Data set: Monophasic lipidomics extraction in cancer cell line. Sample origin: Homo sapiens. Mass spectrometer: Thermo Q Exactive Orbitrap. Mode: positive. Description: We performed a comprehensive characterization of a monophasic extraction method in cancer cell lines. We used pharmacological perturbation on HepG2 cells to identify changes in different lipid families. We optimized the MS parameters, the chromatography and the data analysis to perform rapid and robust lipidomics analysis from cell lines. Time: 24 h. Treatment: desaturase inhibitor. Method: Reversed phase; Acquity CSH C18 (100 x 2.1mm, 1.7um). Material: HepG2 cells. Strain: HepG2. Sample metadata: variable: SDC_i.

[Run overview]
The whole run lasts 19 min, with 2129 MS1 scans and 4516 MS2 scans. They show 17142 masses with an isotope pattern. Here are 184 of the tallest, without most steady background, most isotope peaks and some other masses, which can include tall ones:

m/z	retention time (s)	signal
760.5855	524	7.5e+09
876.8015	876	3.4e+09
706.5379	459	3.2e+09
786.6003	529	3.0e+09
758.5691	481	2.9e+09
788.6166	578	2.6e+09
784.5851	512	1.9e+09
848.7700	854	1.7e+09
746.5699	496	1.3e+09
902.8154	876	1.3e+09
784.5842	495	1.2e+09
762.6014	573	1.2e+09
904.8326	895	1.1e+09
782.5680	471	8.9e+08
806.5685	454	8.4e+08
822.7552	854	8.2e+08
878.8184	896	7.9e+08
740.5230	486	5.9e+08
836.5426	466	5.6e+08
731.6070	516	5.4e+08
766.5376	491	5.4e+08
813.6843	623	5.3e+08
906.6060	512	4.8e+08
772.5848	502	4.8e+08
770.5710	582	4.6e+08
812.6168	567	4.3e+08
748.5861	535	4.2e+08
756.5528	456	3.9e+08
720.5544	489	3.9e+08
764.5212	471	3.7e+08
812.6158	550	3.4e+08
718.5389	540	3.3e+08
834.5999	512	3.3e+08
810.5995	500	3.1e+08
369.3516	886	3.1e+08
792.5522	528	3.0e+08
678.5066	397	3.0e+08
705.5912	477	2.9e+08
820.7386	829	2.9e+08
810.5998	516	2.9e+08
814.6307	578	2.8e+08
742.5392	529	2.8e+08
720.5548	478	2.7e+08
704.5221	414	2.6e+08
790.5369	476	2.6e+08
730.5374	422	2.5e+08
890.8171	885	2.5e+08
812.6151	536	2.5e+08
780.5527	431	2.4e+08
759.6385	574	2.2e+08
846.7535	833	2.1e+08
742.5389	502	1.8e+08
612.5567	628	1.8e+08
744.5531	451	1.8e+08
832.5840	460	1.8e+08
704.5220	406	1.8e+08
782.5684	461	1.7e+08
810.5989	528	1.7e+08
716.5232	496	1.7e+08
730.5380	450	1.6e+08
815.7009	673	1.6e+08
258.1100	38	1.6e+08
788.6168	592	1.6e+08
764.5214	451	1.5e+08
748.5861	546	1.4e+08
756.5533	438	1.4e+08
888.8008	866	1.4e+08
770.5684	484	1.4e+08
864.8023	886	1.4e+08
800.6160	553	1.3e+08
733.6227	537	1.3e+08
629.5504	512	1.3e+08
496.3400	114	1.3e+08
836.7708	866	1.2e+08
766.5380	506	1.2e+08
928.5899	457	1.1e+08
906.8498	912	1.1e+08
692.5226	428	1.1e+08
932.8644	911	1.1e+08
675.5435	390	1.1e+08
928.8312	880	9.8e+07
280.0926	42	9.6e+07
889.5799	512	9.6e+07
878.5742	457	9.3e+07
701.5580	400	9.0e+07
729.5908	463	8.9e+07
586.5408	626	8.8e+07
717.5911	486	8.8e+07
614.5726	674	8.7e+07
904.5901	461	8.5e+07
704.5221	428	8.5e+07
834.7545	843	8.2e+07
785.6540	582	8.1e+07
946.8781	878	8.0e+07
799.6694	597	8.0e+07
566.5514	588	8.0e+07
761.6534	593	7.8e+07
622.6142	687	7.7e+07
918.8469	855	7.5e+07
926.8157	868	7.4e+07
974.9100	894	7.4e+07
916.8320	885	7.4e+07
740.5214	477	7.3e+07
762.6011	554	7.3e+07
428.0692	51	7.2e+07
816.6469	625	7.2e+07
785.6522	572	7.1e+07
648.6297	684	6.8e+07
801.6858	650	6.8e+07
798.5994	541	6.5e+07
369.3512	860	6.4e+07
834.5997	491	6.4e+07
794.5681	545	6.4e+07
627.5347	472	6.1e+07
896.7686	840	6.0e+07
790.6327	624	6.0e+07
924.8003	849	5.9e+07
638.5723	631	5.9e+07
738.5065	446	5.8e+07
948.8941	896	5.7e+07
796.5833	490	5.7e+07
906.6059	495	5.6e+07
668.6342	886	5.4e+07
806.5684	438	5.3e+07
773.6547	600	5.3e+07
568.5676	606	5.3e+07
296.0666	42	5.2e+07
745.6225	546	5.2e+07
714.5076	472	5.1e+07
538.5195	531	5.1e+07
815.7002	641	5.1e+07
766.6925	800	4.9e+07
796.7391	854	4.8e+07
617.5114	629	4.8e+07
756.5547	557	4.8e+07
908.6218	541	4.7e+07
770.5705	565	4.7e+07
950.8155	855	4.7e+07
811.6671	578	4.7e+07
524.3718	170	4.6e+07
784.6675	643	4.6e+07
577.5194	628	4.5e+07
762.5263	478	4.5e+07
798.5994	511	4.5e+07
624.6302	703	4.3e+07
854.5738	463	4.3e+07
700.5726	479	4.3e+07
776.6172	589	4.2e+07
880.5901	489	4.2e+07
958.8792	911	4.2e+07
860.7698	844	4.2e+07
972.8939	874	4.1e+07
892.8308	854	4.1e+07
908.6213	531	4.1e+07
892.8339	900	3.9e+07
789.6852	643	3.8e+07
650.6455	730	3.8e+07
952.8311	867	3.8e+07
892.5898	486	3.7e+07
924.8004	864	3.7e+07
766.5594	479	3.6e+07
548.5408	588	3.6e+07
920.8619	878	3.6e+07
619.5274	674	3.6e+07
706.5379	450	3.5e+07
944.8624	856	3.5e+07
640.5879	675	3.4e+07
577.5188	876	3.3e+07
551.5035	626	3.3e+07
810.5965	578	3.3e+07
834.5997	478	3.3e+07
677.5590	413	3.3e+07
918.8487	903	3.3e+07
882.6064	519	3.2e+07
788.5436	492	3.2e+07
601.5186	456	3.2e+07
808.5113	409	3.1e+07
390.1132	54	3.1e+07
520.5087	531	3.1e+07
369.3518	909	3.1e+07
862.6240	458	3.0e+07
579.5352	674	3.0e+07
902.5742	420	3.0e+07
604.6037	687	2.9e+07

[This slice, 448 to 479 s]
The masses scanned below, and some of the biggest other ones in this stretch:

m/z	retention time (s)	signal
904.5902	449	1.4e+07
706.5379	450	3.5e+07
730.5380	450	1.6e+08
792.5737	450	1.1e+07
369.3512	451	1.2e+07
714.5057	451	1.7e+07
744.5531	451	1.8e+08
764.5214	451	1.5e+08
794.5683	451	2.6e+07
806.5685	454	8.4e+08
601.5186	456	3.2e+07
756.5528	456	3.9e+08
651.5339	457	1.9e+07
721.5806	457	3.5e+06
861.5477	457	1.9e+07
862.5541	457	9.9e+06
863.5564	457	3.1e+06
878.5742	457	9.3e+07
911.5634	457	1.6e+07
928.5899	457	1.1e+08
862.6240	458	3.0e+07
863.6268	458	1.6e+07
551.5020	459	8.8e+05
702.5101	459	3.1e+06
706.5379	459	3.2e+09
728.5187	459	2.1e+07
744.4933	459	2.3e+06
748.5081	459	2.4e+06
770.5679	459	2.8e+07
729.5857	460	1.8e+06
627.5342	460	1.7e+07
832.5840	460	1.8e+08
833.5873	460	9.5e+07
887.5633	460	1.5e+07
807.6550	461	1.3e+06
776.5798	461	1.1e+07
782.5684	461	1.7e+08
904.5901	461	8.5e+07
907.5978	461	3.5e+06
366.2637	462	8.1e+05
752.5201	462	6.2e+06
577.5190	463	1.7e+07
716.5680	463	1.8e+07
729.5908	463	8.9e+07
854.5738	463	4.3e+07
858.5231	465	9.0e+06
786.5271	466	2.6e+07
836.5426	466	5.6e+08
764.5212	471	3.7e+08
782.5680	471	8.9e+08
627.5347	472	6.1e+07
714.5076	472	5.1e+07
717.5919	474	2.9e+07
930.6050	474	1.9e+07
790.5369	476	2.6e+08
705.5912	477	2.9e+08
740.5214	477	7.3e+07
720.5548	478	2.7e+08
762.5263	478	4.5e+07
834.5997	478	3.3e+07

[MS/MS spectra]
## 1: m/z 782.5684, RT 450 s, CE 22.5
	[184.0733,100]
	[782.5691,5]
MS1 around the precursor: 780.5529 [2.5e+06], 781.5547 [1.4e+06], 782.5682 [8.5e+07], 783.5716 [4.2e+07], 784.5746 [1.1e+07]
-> Likely the lipid PC 36:4 (C44H80NO8P, [M+H]+). (p = 0.74).
Peak assignments:
- m/z 184.0733 C5H15NO4P+
- m/z 782.5691 C44H81NO8P+ (precursor)

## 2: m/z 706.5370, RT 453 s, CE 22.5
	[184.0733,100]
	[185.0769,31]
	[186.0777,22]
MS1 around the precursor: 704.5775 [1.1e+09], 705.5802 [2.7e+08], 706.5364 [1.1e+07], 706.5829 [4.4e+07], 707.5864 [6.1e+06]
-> [M+H]+ of PC 30:0, C38H76NO8P. This scan alone may not settle the call. (p = 0.90) The spectrum may be mixed.
Peak assignments:
- m/z 184.0733 C5H15NO4P+

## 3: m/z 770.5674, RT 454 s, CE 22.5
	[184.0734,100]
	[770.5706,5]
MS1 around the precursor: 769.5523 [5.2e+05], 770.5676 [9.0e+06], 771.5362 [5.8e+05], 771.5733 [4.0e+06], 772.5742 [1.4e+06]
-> Best ion formula, uncertain: C43H81NO8P+.
Peak assignments:
- m/z 184.0734 C5H15NO4P+
- m/z 770.5706 C43H81NO8P+ (precursor)

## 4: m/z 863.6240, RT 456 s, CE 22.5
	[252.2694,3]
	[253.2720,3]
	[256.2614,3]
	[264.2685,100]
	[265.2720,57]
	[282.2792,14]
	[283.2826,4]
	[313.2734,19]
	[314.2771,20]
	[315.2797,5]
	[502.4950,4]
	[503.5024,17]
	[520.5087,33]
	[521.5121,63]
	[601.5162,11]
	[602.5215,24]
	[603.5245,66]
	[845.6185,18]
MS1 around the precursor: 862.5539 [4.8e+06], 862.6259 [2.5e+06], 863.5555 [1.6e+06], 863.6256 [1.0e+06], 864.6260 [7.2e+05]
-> Tentatively the lipid Hex2Cer 34:1;O2 (C46H87NO13, [M+H]+). What was isolated is the M+1 isotope of that ion. (p = 0.51) The spectrum may be mixed.

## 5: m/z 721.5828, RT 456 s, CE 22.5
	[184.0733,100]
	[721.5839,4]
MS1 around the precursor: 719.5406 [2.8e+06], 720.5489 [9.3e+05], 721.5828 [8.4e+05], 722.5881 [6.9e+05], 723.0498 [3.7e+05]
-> Ion C39H82N2O7P+, likely [M+H]+ of C39H81N2O7P; structure open. (p = 0.74).
Peak assignments:
- m/z 184.0733 C5H15NO4P+
- m/z 721.5839 C39H82N2O7P+ (precursor)

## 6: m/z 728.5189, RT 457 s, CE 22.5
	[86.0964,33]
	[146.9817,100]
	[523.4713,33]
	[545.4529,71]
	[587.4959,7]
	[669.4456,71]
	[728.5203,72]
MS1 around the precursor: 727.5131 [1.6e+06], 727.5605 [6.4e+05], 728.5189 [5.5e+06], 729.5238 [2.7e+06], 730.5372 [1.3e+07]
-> Comes out with scan 2, and the two masses fit one molecule, C38H76NO8P, as [M+H]+ there and [M+Na]+ here. That would make the ion C38H76NNaO8P+.
Peak assignments:
- m/z 86.0964 C5H12N+
- m/z 146.9817 C2H5NaO4P+
- m/z 545.4529 C33H62NaO4+
- m/z 669.4456 C35H67NaO8P+ (loss of C3H9N)
- m/z 728.5203 C38H76NNaO8P+ (precursor)

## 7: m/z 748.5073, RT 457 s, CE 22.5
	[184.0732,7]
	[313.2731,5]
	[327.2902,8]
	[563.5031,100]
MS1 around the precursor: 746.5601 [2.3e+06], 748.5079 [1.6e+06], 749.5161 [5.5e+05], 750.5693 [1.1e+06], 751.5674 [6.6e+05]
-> Ion formula C39H75NO10P+; adduct and structure open. (p = 1.00).
Peak assignments:
- m/z 184.0732 C5H15NO4P+
- m/z 313.2731 C19H37O3+
- m/z 327.2902 C20H39O3+
- m/z 563.5031 C36H67O4+

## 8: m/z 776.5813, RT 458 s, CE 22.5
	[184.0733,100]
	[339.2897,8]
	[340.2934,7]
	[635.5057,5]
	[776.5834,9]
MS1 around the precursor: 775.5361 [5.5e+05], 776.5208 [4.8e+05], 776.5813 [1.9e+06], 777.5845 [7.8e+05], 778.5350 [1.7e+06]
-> Best ion formula, uncertain: C42H83NO9P+. Another ion of the same compound would help confirm this. (p = 0.89).
Peak assignments:
- m/z 184.0733 C5H15NO4P+
- m/z 339.2897 C21H39O3+
- m/z 776.5834 C42H83NO9P+ (precursor)

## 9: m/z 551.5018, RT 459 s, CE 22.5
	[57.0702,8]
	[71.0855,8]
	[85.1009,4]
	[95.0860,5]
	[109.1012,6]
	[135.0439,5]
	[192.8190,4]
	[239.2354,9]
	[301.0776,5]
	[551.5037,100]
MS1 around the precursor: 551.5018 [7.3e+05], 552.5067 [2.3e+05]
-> Ion formula C35H67O4+; adduct and structure open. (p = 0.99).
Peak assignments:
- m/z 57.0702 C4H9+
- m/z 71.0855 C5H11+
- m/z 85.1009 C6H13+
- m/z 95.0860 C7H11+
- m/z 109.1012 C8H13+
- m/z 135.0439 C8H7O2+
- m/z 551.5037 C35H67O4+ (precursor)

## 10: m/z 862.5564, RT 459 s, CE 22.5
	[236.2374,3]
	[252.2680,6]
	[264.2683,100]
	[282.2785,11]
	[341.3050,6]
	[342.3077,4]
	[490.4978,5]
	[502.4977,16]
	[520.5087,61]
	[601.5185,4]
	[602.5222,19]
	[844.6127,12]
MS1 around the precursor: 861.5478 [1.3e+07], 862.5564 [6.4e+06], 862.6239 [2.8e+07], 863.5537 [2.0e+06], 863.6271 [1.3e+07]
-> Ion formula C45H82O13P+; adduct and structure open. What was isolated is the M+1 isotope of that ion. The spectrum may be mixed.

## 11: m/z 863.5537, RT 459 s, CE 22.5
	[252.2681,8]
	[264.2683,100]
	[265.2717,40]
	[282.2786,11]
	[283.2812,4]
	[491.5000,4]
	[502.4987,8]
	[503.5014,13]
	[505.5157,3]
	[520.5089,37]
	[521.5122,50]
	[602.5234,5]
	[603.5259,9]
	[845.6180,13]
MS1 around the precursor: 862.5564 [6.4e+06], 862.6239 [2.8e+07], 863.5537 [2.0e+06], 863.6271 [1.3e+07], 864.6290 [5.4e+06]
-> Best ion formula, uncertain: C45H82O13P+. What was isolated is the M+2 isotope of that ion. The spectrum may be mixed.

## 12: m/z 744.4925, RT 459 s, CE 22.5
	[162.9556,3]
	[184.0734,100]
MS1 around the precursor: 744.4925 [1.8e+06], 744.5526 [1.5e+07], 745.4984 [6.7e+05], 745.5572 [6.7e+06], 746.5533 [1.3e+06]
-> Appears at about the same time as scan 2, and the two masses fit one molecule, C38H76NO8P, as [M+H]+ there and [M+K]+ here. Tentatively the lipid PC 30:0 (C38H76NO8P, [M+K]+). Another ion of the same compound would help confirm this. (p = 0.70) The spectrum may be mixed.

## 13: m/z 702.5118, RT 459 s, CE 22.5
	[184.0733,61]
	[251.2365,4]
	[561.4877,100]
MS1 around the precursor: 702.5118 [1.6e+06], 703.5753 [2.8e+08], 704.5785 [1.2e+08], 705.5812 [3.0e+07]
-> Not annotated.

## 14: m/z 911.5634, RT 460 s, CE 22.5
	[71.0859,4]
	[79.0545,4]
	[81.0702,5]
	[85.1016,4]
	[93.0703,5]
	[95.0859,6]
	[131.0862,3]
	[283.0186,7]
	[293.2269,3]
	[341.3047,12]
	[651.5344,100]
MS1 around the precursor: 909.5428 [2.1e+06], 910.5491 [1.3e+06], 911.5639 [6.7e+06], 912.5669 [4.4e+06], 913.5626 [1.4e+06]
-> Likely the lipid PI 40:6 (C49H83O13P, [M+H]+). (p = 0.85).
Peak assignments:
- m/z 81.0702 C6H9+
- m/z 93.0703 C7H9+
- m/z 95.0859 C7H11+
- m/z 341.3047 C21H41O3+

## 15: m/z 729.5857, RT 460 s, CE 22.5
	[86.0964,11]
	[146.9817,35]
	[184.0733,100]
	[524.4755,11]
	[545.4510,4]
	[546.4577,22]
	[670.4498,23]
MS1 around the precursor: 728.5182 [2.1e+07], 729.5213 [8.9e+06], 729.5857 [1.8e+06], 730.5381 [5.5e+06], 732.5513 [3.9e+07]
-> Best ion formula, uncertain: C41H82N2O6P+. This scan alone may not settle the call. (p = 0.68) The spectrum may be mixed.
Peak assignments:
- m/z 86.0964 C5H12N+
- m/z 184.0733 C5H15NO4P+

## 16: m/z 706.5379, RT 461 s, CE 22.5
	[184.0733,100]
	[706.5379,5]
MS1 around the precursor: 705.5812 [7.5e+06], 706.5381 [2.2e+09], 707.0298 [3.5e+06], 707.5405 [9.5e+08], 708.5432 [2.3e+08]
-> [M+H]+ of PC 30:0, C38H76NO8P. (p = 0.93).
Peak assignments:
- m/z 184.0733 C5H15NO4P+
- m/z 706.5379 C38H77NO8P+ (precursor)

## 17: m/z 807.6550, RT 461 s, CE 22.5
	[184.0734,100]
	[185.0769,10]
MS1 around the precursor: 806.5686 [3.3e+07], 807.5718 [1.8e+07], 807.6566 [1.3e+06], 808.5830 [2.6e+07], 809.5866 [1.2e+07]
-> Ion formula C44H92N2O8P+; adduct and structure open. (p = 1.00).
Peak assignments:
- m/z 184.0734 C5H15NO4P+

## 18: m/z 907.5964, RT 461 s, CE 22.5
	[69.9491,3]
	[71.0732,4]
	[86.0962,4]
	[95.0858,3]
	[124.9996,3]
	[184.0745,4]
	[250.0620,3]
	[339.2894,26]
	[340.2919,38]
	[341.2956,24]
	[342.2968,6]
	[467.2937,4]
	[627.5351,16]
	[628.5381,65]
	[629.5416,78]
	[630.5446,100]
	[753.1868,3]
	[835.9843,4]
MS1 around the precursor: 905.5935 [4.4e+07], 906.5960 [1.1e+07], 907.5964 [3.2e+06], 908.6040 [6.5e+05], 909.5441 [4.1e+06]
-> Best ion formula, uncertain: C46H88N2O13P+. Another ion of the same compound would help confirm this. (p = 0.61).
Peak assignments:
- m/z 339.2894 C21H39O3+
- m/z 627.5351 C41H71O4+
- m/z 630.5446 C40H72NO4+

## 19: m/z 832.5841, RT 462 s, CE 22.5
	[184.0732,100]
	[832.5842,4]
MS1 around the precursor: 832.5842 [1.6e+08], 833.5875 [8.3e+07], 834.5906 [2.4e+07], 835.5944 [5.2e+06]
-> Ion C48H83NO8P+, likely [M+H]+ of C48H82NO8P; structure open. (p = 1.00).
Peak assignments:
- m/z 184.0732 C5H15NO4P+
- m/z 832.5842 C48H83NO8P+ (precursor)

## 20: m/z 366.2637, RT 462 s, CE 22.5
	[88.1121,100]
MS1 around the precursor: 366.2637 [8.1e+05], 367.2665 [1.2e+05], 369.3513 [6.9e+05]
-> Best ion formula, uncertain: C21H36NO4+. (p = 0.90).
Candidates for C21H32O4 [M+NH4]+, with the chance of each:
- 11% CC(=O)C1(O)CCC2C3CCC4CC(O)CCC4(C)C3C(=O)CC21C
- 89% none of these
Peak assignments:
- m/z 88.1121 C5H14N+

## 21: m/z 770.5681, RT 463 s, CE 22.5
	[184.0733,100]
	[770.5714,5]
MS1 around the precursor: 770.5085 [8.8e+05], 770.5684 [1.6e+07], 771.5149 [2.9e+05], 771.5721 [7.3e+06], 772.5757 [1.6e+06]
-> Best ion formula, uncertain: C43H81NO8P+.
Peak assignments:
- m/z 184.0733 C5H15NO4P+
- m/z 770.5714 C43H81NO8P+ (precursor)

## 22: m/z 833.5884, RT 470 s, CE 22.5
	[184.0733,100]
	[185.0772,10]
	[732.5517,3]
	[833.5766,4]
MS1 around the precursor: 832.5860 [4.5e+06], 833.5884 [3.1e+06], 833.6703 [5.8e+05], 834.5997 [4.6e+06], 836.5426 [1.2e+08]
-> Likely the lipid PC 40:7 (C48H82NO8P, [M+H]+). What was isolated is the M+1 isotope of that ion. (p = 0.76)

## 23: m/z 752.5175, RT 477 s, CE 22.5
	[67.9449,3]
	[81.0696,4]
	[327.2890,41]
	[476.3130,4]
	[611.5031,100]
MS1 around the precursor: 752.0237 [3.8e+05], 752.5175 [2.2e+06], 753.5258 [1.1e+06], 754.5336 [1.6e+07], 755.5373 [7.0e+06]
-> Ion formula C42H75NO8P+; adduct and structure open. (p = 1.00).
Peak assignments:
- m/z 327.2890 C20H39O3+
- m/z 611.5031 C40H67O4+

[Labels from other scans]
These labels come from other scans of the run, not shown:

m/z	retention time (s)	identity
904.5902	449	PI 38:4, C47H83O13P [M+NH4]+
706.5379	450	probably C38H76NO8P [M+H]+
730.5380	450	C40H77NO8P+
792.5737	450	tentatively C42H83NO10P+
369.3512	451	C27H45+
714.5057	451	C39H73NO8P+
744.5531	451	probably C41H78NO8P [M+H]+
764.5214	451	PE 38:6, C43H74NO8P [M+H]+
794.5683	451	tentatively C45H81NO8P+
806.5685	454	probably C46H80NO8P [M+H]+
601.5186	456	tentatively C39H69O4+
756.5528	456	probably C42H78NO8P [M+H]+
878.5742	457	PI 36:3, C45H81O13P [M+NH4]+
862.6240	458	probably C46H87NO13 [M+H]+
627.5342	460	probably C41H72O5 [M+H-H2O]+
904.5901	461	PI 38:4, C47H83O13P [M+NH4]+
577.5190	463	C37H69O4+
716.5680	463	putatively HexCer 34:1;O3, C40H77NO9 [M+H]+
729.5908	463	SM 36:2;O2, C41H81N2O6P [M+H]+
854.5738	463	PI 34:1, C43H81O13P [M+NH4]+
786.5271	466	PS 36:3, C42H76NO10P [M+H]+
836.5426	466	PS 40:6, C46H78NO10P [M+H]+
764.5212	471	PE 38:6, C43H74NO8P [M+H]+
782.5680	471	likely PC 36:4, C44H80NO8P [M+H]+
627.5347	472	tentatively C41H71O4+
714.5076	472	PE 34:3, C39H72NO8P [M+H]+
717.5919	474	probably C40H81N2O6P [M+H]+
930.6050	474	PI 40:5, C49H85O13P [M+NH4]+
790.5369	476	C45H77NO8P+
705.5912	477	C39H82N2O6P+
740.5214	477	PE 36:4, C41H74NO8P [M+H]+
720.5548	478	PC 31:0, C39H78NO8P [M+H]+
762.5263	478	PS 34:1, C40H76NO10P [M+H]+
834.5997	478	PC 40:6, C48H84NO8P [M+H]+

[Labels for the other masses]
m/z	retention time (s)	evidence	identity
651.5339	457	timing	probably an in-source fragment of the molecule that gives 911.5634 (likely PI 40:6)
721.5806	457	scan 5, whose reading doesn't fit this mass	not assigned
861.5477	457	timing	probably [M+H]+ of the molecule that gives 878.5742 (PI 36:3)
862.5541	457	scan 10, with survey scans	probably an isotope peak of 861.5477
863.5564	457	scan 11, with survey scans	probably an isotope peak of 861.5477
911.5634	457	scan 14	likely PI 40:6, C49H83O13P [M+H]+
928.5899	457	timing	probably [M+NH4]+ of the molecule that gives 911.5634 (likely PI 40:6)
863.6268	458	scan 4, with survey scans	probably an isotope peak of 862.6240
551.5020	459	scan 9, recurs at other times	C35H67O4+ (perhaps background, or a peak's tail)
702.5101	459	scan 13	not assigned
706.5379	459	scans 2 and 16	likely PC 30:0, C38H76NO8P [M+H]+ (the spectrum may be mixed)
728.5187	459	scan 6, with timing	probably [M+Na]+ of the molecule that gives 706.5379 (likely PC 30:0)
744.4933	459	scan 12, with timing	probably [M+K]+ of the molecule that gives 706.5379 (likely PC 30:0)
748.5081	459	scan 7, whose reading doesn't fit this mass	not assigned
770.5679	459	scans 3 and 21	tentatively C43H81NO8P+
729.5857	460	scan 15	tentatively C41H82N2O6P+ (the spectrum may be mixed)
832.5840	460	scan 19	probably C48H82NO8P [M+H]+
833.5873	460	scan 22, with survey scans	probably an isotope peak of 832.5840
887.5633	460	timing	probably [M+H]+ of the molecule that gives 904.5901 (PI 38:4)
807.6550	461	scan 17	C44H92N2O8P+
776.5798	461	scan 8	tentatively C42H83NO9P+
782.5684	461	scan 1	likely PC 36:4, C44H80NO8P [M+H]+
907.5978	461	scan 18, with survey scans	probably an isotope peak of 904.5901, and not the ion that its scan alone suggests
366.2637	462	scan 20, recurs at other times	tentatively C21H36NO4+ (perhaps background, or a peak's tail)
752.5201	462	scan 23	C42H75NO8P+
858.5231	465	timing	probably [M+Na]+ of the molecule that gives 836.5426 (PS 40:6)

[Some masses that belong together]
- At 457 s, 3 masses probably come from one molecule, likely PI 40:6 (C49H83O13P): 911.5634 [M+H]+, 928.5899 [M+NH4]+ and 651.5339 fragment.
- At 457 s, 2 masses probably come from one molecule, PI 36:3 (C45H81O13P): 878.5742 [M+NH4]+ and 861.5477 [M+H]+.
- At 459 s, 3 masses probably come from one molecule, likely PC 30:0 (C38H76NO8P): 706.5379 [M+H]+, 728.5187 [M+Na]+ and 744.4933 [M+K]+.
- At 461 s, 2 masses probably come from one molecule, PI 38:4 (C47H83O13P): 904.5901 [M+NH4]+ and 887.5633 [M+H]+.
- At 466 s, 2 masses probably come from one molecule, PS 40:6 (C46H78NO10P): 836.5426 [M+H]+ and 858.5231 [M+Na]+.